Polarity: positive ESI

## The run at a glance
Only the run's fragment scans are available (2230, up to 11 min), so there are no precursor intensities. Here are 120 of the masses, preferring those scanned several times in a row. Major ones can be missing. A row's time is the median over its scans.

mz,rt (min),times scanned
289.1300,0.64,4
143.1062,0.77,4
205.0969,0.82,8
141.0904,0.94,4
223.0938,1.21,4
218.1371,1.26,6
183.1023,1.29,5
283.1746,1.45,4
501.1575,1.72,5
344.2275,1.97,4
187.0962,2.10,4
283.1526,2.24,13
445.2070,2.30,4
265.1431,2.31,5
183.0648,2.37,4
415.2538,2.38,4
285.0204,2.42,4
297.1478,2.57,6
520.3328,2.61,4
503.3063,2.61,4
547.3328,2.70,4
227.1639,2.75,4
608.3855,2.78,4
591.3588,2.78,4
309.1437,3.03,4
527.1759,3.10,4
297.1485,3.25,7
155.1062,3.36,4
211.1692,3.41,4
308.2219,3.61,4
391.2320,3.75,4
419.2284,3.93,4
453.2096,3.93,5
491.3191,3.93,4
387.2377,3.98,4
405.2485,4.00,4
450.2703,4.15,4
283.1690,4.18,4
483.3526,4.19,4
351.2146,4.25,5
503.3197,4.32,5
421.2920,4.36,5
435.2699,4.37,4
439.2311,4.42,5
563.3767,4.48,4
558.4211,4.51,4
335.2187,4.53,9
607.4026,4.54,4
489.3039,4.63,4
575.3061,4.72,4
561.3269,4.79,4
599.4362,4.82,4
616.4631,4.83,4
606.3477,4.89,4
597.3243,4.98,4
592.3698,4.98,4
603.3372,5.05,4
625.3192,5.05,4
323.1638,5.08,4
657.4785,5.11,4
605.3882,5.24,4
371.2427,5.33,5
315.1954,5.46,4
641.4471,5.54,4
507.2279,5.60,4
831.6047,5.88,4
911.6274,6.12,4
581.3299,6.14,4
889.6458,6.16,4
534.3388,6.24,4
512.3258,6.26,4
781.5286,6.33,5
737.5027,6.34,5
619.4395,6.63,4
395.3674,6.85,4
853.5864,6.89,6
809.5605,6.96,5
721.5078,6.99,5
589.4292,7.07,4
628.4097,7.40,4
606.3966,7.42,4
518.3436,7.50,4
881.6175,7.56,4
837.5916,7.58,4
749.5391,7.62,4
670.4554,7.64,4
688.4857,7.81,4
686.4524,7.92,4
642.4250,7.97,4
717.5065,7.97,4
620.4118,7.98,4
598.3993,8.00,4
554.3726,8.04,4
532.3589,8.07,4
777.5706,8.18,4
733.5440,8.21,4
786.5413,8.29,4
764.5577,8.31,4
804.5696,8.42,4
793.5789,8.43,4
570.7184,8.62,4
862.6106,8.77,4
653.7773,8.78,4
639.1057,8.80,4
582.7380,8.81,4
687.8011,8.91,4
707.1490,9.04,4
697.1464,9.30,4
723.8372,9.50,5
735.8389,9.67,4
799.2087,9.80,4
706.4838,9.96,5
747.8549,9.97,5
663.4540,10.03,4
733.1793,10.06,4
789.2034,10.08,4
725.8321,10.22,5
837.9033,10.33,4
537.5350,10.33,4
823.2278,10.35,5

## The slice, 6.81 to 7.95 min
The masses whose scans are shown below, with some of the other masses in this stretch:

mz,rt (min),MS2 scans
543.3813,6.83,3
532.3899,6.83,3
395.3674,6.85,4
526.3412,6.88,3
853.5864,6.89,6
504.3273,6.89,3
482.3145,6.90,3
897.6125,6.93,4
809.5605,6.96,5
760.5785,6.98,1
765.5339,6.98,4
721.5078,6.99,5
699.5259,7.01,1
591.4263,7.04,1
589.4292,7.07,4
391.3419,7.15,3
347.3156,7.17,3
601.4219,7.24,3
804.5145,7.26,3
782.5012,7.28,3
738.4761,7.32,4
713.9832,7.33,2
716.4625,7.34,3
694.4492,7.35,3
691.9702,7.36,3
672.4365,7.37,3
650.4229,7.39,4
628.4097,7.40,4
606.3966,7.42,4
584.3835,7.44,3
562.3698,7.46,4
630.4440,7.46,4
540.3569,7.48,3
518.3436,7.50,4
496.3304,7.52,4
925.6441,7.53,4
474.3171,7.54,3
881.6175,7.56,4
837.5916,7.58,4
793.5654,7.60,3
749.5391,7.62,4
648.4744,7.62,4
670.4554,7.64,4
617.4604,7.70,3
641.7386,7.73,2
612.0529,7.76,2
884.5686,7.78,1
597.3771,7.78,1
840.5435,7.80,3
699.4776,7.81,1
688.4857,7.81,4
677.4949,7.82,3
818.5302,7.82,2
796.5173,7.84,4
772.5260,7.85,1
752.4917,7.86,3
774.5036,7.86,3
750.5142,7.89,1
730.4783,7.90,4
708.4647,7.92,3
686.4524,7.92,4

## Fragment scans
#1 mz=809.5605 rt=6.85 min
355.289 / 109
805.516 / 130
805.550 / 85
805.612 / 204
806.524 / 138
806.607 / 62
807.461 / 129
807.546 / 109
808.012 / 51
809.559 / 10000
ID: Ion formula probably C43H83KN2O7P+. Another ion of the same compound would help confirm this.

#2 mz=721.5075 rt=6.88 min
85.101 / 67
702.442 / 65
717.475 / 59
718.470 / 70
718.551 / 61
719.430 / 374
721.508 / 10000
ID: Ion formula probably C36H74NaO12+. Another ion of the same compound would help confirm this.

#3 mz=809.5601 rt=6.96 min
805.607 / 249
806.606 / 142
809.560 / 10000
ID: Ion formula probably C40H82NaO14+. Another ion of the same compound would help confirm this.

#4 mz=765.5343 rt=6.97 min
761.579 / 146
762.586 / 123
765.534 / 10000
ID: Ion formula probably C38H78NaO13+. Another ion of the same compound would help confirm this.

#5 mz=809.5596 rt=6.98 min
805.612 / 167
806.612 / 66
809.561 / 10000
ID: Ion formula probably C40H82NaO14+. Another ion of the same compound would help confirm this.

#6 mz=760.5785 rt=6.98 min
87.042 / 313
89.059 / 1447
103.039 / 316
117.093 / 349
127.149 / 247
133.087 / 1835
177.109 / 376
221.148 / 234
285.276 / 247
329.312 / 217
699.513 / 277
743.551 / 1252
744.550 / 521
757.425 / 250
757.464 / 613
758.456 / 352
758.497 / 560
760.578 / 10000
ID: C38H82NO13+; most likely C38H78O13 as [M+NH4]+. No structure assigned.

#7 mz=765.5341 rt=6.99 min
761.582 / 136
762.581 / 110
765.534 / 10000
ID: Appears at about the same time as scan 6, and the two masses fit one molecule, C38H78O13, as [M+NH4]+ there and [M+Na]+ here. The ion is then C38H78NaO13+.

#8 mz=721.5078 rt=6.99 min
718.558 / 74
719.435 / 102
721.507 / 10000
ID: The ion is C36H74NaO12+. Another ion of the same compound would help confirm this.

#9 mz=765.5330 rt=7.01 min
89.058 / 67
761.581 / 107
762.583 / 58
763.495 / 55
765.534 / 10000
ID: Comes out with scan 6, and the two masses fit one molecule, C38H78O13, as [M+NH4]+ there and [M+Na]+ here. The ion is then C38H78NaO13+.

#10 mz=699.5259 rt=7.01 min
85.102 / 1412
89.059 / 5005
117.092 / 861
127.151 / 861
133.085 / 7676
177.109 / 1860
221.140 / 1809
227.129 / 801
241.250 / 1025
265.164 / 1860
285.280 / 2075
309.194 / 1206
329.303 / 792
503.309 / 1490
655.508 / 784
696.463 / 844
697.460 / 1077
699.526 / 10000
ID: Ion formula probably C36H75O12+. A better scan would help confirm this.

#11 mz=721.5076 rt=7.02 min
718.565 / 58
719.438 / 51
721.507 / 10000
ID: The ion is C36H74NaO12+. Another ion of the same compound would help confirm this.

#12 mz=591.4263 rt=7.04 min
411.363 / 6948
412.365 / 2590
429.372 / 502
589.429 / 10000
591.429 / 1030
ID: C35H59O7+; most likely C35H58O7 as [M+H]+. No structure assigned. Some main peaks are unassigned, so the spectrum may be mixed.

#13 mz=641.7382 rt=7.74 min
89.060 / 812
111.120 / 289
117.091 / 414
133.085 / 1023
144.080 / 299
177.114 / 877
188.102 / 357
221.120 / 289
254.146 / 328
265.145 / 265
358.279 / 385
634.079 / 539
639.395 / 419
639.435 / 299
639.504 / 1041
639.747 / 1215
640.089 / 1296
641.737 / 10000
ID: Small ions: 117.091 C6H13O2+, 89.060 C4H9O2+. Possible markers: 89.060 (polyethylene glycol unit).

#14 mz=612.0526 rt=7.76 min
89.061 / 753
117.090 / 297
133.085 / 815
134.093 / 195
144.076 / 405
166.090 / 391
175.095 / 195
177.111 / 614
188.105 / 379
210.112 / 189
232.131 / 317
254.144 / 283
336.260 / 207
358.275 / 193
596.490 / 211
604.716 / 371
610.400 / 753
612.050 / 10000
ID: Small ions: 144.076 C5H10N3O2+.

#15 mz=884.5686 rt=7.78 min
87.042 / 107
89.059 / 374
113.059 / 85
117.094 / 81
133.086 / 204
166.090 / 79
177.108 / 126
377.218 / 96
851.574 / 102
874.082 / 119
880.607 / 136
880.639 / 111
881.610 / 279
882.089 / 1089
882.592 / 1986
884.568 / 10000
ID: Small ions: 133.086 C6H13O3+, 89.059 C4H9O2+. Possible markers: 89.059 (polyethylene glycol unit).

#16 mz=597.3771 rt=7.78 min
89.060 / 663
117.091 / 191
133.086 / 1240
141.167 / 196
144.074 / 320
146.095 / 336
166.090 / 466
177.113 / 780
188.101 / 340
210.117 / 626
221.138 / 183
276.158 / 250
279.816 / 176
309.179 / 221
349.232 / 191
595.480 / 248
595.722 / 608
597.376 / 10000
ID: Small ions: 133.086 C6H13O3+, 117.091 C6H13O2+, 89.060 C4H9O2+. Possible markers: 133.086 (polyethylene glycol unit), 89.060 (polyethylene glycol unit).

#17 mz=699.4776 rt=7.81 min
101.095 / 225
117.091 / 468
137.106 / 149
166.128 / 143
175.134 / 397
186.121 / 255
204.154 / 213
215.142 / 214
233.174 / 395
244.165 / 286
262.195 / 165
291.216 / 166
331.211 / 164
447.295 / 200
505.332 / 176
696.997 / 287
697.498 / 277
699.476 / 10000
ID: Small ions: 117.091 C6H13O2+.

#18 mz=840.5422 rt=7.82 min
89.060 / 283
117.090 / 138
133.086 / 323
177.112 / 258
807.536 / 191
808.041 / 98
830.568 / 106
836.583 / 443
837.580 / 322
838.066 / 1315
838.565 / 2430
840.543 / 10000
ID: Small ions: 133.086 C6H13O3+, 89.060 C4H9O2+.

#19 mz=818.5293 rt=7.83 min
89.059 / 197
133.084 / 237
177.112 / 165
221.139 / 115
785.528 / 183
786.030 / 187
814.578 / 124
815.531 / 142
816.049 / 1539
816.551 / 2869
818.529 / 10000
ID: Ion formula probably C46H77NO9P+. A better scan would help confirm this.

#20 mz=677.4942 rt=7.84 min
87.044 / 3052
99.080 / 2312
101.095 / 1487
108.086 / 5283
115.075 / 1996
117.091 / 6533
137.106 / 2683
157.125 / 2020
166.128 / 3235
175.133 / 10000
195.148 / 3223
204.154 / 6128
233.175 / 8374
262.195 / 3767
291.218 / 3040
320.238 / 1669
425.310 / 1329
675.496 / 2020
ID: Small ions: 117.091 C6H13O2+, 115.075 C6H11O2+, 99.080 C6H11O+, 87.044 C4H7O2+.

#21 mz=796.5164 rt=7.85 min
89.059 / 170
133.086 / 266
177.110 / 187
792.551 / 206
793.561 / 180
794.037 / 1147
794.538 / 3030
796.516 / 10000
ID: Small ions: 133.086 C6H13O3+, 89.059 C4H9O2+.

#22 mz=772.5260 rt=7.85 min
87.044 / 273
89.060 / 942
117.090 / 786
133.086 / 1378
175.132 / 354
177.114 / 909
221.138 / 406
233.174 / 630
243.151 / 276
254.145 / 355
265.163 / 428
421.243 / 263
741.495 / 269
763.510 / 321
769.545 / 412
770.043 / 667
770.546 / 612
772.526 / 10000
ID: Small ions: 133.086 C6H13O3+, 89.060 C4H9O2+, 87.044 C4H7O2+. Possible markers: 133.086 (polyethylene glycol unit), 89.060 (polyethylene glycol unit).

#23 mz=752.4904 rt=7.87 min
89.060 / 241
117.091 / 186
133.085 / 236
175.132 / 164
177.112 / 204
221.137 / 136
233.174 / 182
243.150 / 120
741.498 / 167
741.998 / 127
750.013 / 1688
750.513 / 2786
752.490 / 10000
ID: Small ions: 117.091 C6H13O2+, 89.060 C4H9O2+.

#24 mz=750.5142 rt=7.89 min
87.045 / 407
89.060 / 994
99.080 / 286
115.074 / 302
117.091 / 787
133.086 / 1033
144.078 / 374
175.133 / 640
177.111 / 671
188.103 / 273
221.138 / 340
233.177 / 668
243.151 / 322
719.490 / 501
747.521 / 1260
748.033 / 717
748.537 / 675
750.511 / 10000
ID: Small ions: 133.086 C6H13O3+, 117.091 C6H13O2+, 99.080 C6H11O+, 89.060 C4H9O2+, 87.045 C4H7O2+. Possible markers: 133.086 (polyethylene glycol unit), 89.060 (polyethylene glycol unit).

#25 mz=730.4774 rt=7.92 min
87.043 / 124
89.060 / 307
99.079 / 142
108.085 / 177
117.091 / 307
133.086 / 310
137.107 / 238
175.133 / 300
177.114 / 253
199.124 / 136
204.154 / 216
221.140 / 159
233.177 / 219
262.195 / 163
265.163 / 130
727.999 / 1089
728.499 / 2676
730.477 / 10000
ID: Small ions: 137.107 C8H13N2+, 133.086 C6H13O3+, 117.091 C6H13O2+, 89.060 C4H9O2+.

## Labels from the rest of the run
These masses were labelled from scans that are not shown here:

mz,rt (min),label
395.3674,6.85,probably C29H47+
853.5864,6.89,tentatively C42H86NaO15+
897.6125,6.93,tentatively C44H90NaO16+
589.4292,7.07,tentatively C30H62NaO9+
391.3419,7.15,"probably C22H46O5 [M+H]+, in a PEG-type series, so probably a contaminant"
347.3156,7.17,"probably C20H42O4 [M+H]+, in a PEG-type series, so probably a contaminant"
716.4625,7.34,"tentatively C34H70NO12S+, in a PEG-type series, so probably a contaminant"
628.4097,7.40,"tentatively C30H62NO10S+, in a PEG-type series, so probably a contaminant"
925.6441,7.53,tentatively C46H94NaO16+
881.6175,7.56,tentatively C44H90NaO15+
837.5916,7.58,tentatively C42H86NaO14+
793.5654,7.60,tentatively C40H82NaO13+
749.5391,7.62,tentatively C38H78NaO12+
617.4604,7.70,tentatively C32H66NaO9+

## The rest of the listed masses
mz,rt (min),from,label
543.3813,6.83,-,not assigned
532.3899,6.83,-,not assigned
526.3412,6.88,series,"probably an ethoxylated polymer, one of a series 44.026 Da apart in neutral mass"
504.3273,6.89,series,"probably an ethoxylated polymer, one of a series 44.026 Da apart in neutral mass"
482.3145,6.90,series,"probably an ethoxylated polymer, one of a series 44.026 Da apart in neutral mass"
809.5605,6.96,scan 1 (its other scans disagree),tentatively C43H83KN2O7P+
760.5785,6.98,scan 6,probably C38H78O13 [M+NH4]+
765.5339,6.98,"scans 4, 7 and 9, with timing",probably [M+Na]+ of the molecule that gives 760.5785 (C38H78O13)
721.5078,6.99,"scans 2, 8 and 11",tentatively C36H74NaO12+
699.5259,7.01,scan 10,"tentatively C36H75O12+, in a PEG-type series, so probably a contaminant"
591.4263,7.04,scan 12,probably C35H58O7 [M+H]+ (the spectrum may be mixed)
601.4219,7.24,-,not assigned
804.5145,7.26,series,"probably an ethoxylated polymer, one of a series 44.026 Da apart in neutral mass"
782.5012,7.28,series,"probably an ethoxylated polymer, one of a series 44.026 Da apart in neutral mass"
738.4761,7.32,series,"probably an ethoxylated polymer, one of a series 44.026 Da apart in neutral mass"
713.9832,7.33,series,"probably an ethoxylated polymer, one of a series 44.026 Da apart in neutral mass"
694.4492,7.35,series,"probably an ethoxylated polymer, one of a series 44.026 Da apart in neutral mass"
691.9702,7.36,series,"probably an ethoxylated polymer, one of a series 44.026 Da apart in neutral mass"
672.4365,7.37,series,"probably an ethoxylated polymer, one of a series 44.026 Da apart in neutral mass"
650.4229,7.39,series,"probably an ethoxylated polymer, one of a series 44.026 Da apart in neutral mass"
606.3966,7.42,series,"probably an ethoxylated polymer, one of a series 44.026 Da apart in neutral mass"
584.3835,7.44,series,"probably an ethoxylated polymer, one of a series 44.026 Da apart in neutral mass"
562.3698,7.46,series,"probably an ethoxylated polymer, one of a series 44.026 Da apart in neutral mass"
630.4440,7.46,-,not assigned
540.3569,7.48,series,"probably an ethoxylated polymer, one of a series 44.026 Da apart in neutral mass"
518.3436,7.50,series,"probably an ethoxylated polymer, one of a series 44.026 Da apart in neutral mass"
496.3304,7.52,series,"probably an ethoxylated polymer, one of a series 44.026 Da apart in neutral mass"
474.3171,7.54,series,"probably an ethoxylated polymer, one of a series 44.026 Da apart in neutral mass"
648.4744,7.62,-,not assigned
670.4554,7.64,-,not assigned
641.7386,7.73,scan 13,not assigned
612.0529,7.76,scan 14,not assigned
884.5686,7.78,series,"probably an ethoxylated polymer, one of a series 44.026 Da apart in neutral mass"
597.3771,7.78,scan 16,not assigned
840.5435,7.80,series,"probably an ethoxylated polymer, one of a series 44.026 Da apart in neutral mass"
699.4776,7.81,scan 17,not assigned
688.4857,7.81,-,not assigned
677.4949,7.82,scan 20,not assigned
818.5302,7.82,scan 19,"tentatively C46H77NO9P+, in a PEG-type series, so probably a contaminant"
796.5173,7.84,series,"probably an ethoxylated polymer, one of a series 44.026 Da apart in neutral mass"
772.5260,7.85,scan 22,not assigned
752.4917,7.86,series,"probably an ethoxylated polymer, one of a series 44.026 Da apart in neutral mass"
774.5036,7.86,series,"probably an ethoxylated polymer, one of a series 44.026 Da apart in neutral mass"
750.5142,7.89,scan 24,not assigned
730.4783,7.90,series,"probably an ethoxylated polymer, one of a series 44.026 Da apart in neutral mass"
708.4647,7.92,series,"probably an ethoxylated polymer, one of a series 44.026 Da apart in neutral mass"
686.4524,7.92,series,"probably an ethoxylated polymer, one of a series 44.026 Da apart in neutral mass"

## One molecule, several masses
- At 6.98 min, 2 masses probably come from one molecule, C38H78O13: 760.5785 [M+NH4]+ and 765.5339 [M+Na]+.